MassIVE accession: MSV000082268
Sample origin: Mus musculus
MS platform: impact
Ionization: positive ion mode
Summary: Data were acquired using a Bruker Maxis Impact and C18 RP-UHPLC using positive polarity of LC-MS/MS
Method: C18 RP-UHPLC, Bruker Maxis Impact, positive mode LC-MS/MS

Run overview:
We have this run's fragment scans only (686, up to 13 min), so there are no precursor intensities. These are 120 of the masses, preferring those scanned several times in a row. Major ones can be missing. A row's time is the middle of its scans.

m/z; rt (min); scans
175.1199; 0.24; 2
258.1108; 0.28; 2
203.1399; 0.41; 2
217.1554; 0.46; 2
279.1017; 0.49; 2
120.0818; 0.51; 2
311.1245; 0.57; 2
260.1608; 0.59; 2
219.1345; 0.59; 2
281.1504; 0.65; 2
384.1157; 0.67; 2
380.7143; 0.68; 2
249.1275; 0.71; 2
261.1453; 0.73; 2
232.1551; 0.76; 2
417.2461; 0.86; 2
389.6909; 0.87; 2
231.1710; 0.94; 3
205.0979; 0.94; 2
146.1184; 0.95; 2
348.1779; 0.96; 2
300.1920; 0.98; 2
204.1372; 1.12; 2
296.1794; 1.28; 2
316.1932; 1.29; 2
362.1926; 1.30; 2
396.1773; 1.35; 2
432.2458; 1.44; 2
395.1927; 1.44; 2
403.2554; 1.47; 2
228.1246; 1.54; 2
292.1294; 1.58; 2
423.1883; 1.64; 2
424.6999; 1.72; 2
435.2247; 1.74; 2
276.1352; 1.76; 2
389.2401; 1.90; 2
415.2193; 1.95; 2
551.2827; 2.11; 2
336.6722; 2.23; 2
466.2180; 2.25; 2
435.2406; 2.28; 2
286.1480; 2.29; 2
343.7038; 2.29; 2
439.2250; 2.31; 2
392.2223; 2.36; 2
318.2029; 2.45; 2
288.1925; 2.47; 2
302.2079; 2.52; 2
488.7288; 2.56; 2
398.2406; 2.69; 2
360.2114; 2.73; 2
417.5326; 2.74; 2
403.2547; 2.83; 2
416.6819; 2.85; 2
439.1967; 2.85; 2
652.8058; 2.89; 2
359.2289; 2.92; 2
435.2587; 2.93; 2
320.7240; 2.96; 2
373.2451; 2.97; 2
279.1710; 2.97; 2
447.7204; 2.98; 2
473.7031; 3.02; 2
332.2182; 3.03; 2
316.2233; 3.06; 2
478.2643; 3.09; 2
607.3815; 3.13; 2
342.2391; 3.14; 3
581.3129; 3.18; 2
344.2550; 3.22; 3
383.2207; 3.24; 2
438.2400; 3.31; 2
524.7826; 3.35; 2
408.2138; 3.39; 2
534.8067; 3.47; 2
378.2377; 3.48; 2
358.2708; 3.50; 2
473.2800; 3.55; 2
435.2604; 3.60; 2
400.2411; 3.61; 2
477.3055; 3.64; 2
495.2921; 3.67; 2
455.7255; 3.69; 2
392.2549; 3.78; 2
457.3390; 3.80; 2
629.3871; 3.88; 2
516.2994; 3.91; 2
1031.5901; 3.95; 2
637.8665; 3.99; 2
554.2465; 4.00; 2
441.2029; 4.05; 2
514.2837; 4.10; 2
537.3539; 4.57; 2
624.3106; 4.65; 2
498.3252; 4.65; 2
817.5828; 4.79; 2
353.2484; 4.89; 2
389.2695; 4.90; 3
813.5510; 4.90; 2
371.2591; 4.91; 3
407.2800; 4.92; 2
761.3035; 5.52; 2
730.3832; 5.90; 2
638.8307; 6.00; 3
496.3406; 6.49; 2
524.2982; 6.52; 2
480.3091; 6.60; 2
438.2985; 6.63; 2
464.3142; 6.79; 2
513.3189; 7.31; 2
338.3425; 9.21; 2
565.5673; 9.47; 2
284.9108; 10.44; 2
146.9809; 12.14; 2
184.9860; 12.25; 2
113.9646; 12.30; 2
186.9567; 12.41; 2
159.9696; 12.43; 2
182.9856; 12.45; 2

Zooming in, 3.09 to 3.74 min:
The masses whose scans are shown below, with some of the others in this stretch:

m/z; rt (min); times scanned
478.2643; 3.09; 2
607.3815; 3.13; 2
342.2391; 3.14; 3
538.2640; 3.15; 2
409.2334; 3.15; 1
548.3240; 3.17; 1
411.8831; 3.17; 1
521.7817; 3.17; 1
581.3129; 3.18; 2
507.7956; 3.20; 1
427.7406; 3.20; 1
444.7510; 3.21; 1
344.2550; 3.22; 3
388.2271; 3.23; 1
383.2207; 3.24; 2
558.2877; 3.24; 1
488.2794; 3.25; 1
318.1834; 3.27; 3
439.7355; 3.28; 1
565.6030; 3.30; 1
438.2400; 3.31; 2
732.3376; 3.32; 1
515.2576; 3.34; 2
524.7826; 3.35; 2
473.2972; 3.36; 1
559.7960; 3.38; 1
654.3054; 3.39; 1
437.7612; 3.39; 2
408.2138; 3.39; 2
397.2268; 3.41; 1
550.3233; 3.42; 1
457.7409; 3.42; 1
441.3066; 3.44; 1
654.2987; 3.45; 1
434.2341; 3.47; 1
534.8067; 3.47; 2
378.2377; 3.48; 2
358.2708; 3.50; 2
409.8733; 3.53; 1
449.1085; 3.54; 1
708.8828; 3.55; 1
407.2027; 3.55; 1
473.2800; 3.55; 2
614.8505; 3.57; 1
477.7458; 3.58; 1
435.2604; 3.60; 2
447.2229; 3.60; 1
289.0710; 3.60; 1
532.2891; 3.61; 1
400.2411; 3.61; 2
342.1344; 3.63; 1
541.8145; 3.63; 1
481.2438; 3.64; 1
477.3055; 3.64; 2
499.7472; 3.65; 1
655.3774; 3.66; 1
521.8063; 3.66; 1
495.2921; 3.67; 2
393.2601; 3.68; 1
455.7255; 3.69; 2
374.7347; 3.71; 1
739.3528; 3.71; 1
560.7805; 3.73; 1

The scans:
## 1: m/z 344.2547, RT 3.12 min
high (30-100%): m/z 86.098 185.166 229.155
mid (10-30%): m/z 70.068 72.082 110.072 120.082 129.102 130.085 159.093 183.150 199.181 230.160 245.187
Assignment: The ion is C17H34N3O4+. This scan alone may not settle the call.

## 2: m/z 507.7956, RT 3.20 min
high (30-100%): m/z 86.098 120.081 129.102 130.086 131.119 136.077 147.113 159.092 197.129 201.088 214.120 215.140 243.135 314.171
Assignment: Low-mass fragments fit 159.092 C10H11N2+, 131.119 C6H15N2O+. Often a marker: 159.092 (tryptophan immonium); isomers are possible.

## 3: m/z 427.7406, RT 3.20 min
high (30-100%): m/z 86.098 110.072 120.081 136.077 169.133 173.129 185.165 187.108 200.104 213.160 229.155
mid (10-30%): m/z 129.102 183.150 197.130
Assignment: Low-mass fragments fit 110.072 C5H8N3+. Often a marker: 110.072 (histidine immonium); isomers are possible.

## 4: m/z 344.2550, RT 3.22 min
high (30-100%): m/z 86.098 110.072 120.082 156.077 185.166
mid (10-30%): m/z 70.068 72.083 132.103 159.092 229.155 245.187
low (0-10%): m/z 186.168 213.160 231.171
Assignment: Ion C17H34N3O4+, likely [M+H]+ of C17H33N3O4; structure open. Estimated probability 0.94.
Peak assignments: m/z 110.072 C5H8N3+; m/z 132.103 C6H14NO2+; m/z 156.077 C6H10N3O2+; m/z 159.092 C10H11N2+; m/z 185.166 C10H21N2O+; m/z 229.155 C11H21N2O3+; m/z 231.171 C11H23N2O3+; m/z 245.187 C12H25N2O3+

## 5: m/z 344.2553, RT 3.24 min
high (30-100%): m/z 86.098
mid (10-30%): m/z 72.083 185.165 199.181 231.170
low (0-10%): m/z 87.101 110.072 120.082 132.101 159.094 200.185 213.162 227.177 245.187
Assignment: The ion is C17H34N3O4+. Much of the strong signal is not assigned to this ion.

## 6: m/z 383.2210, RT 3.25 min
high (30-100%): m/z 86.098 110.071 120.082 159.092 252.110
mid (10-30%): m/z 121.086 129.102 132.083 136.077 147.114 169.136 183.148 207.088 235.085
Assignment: Low-mass fragments fit 159.092 C10H11N2+, 147.114 C6H15N2O2+, 110.071 C5H8N3+. Often a marker: 159.092 (tryptophan immonium), 110.071 (histidine immonium); isomers are possible.

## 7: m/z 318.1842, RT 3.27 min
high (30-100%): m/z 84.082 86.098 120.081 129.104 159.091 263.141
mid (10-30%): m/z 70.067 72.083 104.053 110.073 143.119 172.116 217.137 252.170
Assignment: Low-mass fragments fit 143.119 C7H15N2O+.

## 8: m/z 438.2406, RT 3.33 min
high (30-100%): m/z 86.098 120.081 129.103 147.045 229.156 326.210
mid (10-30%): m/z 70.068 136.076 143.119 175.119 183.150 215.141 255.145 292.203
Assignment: [M+H]+ of C25H31N3O4; a weak lead is Dicoumaroyl Spermidine, O=C(C=Cc1ccc(O)cc1)NCCCCNCCCNC(=O)C=Cc1ccc(O)cc1 or something close to it. This scan alone may not settle the call. Estimated probability 0.62.
Peak assignments: m/z 86.098 C5H12N+; m/z 143.119 C7H15N2O+; m/z 147.045 C9H7O2+; m/z 183.150 C10H19N2O+; m/z 215.141 C10H19N2O3+; m/z 229.156 C11H21N2O3+; m/z 292.203 C16H26N3O2+
Chance of each structure for C25H31N3O4 [M+H]+: 0.34 Dicoumaroyl Spermidine, O=C(C=Cc1ccc(O)cc1)NCCCCNCCCNC(=O)C=Cc1ccc(O)cc1; 0.66 other

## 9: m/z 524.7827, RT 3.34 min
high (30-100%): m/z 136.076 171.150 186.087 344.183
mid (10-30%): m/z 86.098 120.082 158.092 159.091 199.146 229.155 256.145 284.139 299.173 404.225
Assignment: Low-mass fragments fit 158.092 C6H12N3O2+.

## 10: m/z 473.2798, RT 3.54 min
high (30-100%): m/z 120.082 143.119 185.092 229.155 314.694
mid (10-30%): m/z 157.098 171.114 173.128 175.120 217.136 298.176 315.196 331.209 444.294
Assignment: Ion C22H41N4O5S+, likely [M+H]+ of C22H40N4O5S; structure open. This scan alone may not settle the call. Estimated probability 0.81.
Peak assignments: m/z 143.119 C7H15N2O+; m/z 157.098 C7H13N2O2+; m/z 171.114 C8H15N2O2+; m/z 173.128 C8H17N2O2+; m/z 175.120 C6H15N4O2+; m/z 185.092 C8H13N2O3+; m/z 229.155 C11H21N2O3+; m/z 315.196 C20H27O3+; m/z 331.209 C19H29N3S+•

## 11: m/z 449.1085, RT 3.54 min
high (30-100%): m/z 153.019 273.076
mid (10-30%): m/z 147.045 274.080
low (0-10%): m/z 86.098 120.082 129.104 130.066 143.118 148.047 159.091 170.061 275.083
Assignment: The ion is C21H21O11+. Estimated probability 0.97. Class: Flavonoids. This scan alone may not settle the call.
Peak assignments: m/z 147.045 C9H7O2+; m/z 153.019 C7H5O4+; m/z 273.076 C15H13O5+

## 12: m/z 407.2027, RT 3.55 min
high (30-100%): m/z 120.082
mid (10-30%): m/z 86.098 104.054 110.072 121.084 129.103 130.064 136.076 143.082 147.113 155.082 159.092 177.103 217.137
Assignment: Low-mass fragments fit 159.092 C10H11N2+, 155.082 C7H11N2O2+, 147.113 C6H15N2O2+, 143.082 C6H11N2O2+. Often a marker: 159.092 (tryptophan immonium); isomers are possible.

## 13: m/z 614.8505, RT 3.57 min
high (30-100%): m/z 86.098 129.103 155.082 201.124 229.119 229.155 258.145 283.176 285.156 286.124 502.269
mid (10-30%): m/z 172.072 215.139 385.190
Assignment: Low-mass fragments fit 172.072 C6H10N3O3+, 155.082 C7H11N2O2+, 86.098 C5H12N+. Often a marker: 86.098 (leucine or isoleucine immonium); isomers are possible.

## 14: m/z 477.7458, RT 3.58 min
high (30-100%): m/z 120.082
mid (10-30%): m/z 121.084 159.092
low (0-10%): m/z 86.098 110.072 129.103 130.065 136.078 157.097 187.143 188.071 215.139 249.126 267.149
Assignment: Low-mass fragments fit 159.092 C10H11N2+, 110.072 C5H8N3+. Often a marker: 159.092 (tryptophan immonium); isomers are possible.

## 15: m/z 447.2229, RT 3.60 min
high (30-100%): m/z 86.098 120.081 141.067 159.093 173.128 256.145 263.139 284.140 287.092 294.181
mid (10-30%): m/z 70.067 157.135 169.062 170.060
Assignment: Low-mass fragments fit 159.093 C10H11N2+, 157.135 C8H17N2O+, 141.067 C6H9N2O2+. Often a marker: 159.093 (tryptophan immonium); isomers are possible.

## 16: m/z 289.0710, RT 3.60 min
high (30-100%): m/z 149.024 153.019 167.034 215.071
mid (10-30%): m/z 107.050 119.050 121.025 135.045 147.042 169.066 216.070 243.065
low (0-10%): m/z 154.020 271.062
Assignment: Level 2: Dihydrokaempferol | C15H12O6 | [M+H]+ | O=C1c2c(O)cc(O)cc2OC(c2ccc(O)cc2)C1O. (Flavonoids).
Peak assignments: m/z 107.050 C7H7O+; m/z 119.050 C8H7O+; m/z 135.045 C8H7O2+; m/z 149.024 C8H5O3+; m/z 153.019 C7H5O4+; m/z 167.034 C8H7O4+; m/z 169.066 C12H9O+; m/z 215.071 C13H11O3+; m/z 271.062 C15H11O5+

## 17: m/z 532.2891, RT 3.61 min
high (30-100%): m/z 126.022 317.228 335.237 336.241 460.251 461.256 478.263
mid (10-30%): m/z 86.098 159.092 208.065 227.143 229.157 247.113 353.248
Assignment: Low-mass fragments fit 159.092 C10H11N2+. Often a marker: 159.092 (tryptophan immonium); isomers are possible.

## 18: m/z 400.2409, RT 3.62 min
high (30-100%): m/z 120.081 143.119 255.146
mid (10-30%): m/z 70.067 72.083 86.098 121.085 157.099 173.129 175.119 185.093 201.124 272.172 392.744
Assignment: Low-mass fragments fit 173.129 C8H17N2O2+, 143.119 C7H15N2O+.

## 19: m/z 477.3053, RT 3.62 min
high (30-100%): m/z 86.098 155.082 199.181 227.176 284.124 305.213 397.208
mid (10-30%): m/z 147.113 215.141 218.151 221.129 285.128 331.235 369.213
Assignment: Low-mass fragments fit 147.113 C6H15N2O2+.

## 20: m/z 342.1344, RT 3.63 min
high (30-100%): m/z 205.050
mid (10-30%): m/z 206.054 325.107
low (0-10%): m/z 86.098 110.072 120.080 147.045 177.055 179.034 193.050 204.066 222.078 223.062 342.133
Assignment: The ion is C19H20NO5+.

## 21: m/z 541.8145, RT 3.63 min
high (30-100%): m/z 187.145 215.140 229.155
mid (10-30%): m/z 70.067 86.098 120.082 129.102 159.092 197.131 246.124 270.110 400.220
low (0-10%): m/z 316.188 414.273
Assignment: Low-mass fragments fit 159.092 C10H11N2+.

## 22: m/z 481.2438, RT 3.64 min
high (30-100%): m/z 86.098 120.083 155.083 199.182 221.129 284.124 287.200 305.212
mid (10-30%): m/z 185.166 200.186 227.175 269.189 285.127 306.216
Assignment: Mass differences fit C6H8O6 to 305.212. Low-mass fragments fit 155.083 C7H11N2O2+.

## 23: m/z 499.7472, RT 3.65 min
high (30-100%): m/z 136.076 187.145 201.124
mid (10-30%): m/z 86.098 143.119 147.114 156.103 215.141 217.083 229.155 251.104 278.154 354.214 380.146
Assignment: Low-mass fragments fit 156.103 C8H14NO2+, 147.114 C6H15N2O2+, 143.119 C7H15N2O+.

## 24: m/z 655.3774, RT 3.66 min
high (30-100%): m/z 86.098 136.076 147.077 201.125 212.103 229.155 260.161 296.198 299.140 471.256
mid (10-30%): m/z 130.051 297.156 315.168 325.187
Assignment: Low-mass fragments fit 147.077 C5H11N2O3+, 130.051 C5H8NO3+.

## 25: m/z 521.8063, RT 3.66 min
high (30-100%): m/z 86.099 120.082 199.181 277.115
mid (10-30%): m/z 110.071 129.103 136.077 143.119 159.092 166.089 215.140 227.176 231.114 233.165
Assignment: Low-mass fragments fit 143.119 C7H15N2O+, 110.071 C5H8N3+. Often a marker: 110.071 (histidine immonium); isomers are possible.

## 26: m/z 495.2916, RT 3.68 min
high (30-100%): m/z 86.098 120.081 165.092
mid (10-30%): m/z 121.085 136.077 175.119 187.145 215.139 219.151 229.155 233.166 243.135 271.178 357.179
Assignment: Low-mass fragments fit 165.092 C10H13O2+.

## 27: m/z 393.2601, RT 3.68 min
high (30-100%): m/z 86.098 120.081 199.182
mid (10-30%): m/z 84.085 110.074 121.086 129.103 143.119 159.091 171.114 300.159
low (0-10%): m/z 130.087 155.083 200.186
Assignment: Low-mass fragments fit 143.119 C7H15N2O+, 130.087 C6H12NO2+.

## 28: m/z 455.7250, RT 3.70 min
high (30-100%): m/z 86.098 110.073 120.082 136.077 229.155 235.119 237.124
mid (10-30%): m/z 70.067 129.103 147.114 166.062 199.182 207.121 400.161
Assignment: No annotation.

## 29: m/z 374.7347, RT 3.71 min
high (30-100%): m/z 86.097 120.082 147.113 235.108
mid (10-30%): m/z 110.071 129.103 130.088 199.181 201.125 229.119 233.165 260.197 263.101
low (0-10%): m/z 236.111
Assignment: Low-mass fragments fit 147.113 C6H15N2O2+, 86.097 C5H12N+. Often a marker: 86.097 (leucine or isoleucine immonium); isomers are possible.

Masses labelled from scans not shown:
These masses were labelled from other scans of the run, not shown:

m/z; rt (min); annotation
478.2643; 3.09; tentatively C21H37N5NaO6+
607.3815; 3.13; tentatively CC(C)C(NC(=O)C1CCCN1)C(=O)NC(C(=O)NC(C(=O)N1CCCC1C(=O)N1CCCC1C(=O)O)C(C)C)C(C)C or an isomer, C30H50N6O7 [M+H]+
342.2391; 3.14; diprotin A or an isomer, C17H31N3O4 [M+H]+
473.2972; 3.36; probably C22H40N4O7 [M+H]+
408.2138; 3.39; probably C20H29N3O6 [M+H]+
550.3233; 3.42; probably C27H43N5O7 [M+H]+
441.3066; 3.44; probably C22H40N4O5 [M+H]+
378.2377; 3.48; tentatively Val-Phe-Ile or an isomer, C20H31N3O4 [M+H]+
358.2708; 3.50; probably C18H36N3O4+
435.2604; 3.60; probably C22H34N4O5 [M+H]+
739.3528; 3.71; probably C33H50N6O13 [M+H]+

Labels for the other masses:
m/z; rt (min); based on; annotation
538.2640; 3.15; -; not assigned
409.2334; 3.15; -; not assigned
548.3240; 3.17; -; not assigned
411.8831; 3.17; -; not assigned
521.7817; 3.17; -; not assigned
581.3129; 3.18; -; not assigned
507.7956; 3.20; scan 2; not assigned
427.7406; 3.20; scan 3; not assigned
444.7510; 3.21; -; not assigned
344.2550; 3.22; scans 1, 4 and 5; probably C17H33N3O4 [M+H]+
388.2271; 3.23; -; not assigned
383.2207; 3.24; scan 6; not assigned
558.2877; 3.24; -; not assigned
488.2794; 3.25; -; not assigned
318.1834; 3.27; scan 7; not assigned
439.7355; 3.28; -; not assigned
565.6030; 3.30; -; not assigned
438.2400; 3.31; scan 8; tentatively Dicoumaroyl Spermidine or an isomer, C25H31N3O4 [M+H]+
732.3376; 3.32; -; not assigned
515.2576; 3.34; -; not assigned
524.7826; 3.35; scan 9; not assigned
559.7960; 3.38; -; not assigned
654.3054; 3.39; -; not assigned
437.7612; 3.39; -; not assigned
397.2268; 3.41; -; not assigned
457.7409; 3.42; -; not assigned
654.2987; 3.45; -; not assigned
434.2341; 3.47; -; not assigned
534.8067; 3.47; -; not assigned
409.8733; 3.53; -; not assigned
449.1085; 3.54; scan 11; probably C21H21O11+
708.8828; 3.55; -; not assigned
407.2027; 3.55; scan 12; not assigned
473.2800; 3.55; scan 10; probably C22H40N4O5S [M+H]+
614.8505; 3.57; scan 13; not assigned
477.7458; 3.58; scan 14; not assigned
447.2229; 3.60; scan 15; not assigned
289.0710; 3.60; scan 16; putatively Dihydrokaempferol, C15H12O6 [M+H]+
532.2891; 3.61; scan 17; not assigned
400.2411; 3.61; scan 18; not assigned
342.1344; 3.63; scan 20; probably C19H20NO5+
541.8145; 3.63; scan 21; not assigned
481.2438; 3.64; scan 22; not assigned
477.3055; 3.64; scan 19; not assigned
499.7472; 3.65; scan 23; not assigned
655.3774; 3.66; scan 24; not assigned
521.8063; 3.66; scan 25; not assigned
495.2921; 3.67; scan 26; not assigned
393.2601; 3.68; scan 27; not assigned
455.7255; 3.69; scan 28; not assigned
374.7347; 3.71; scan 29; not assigned
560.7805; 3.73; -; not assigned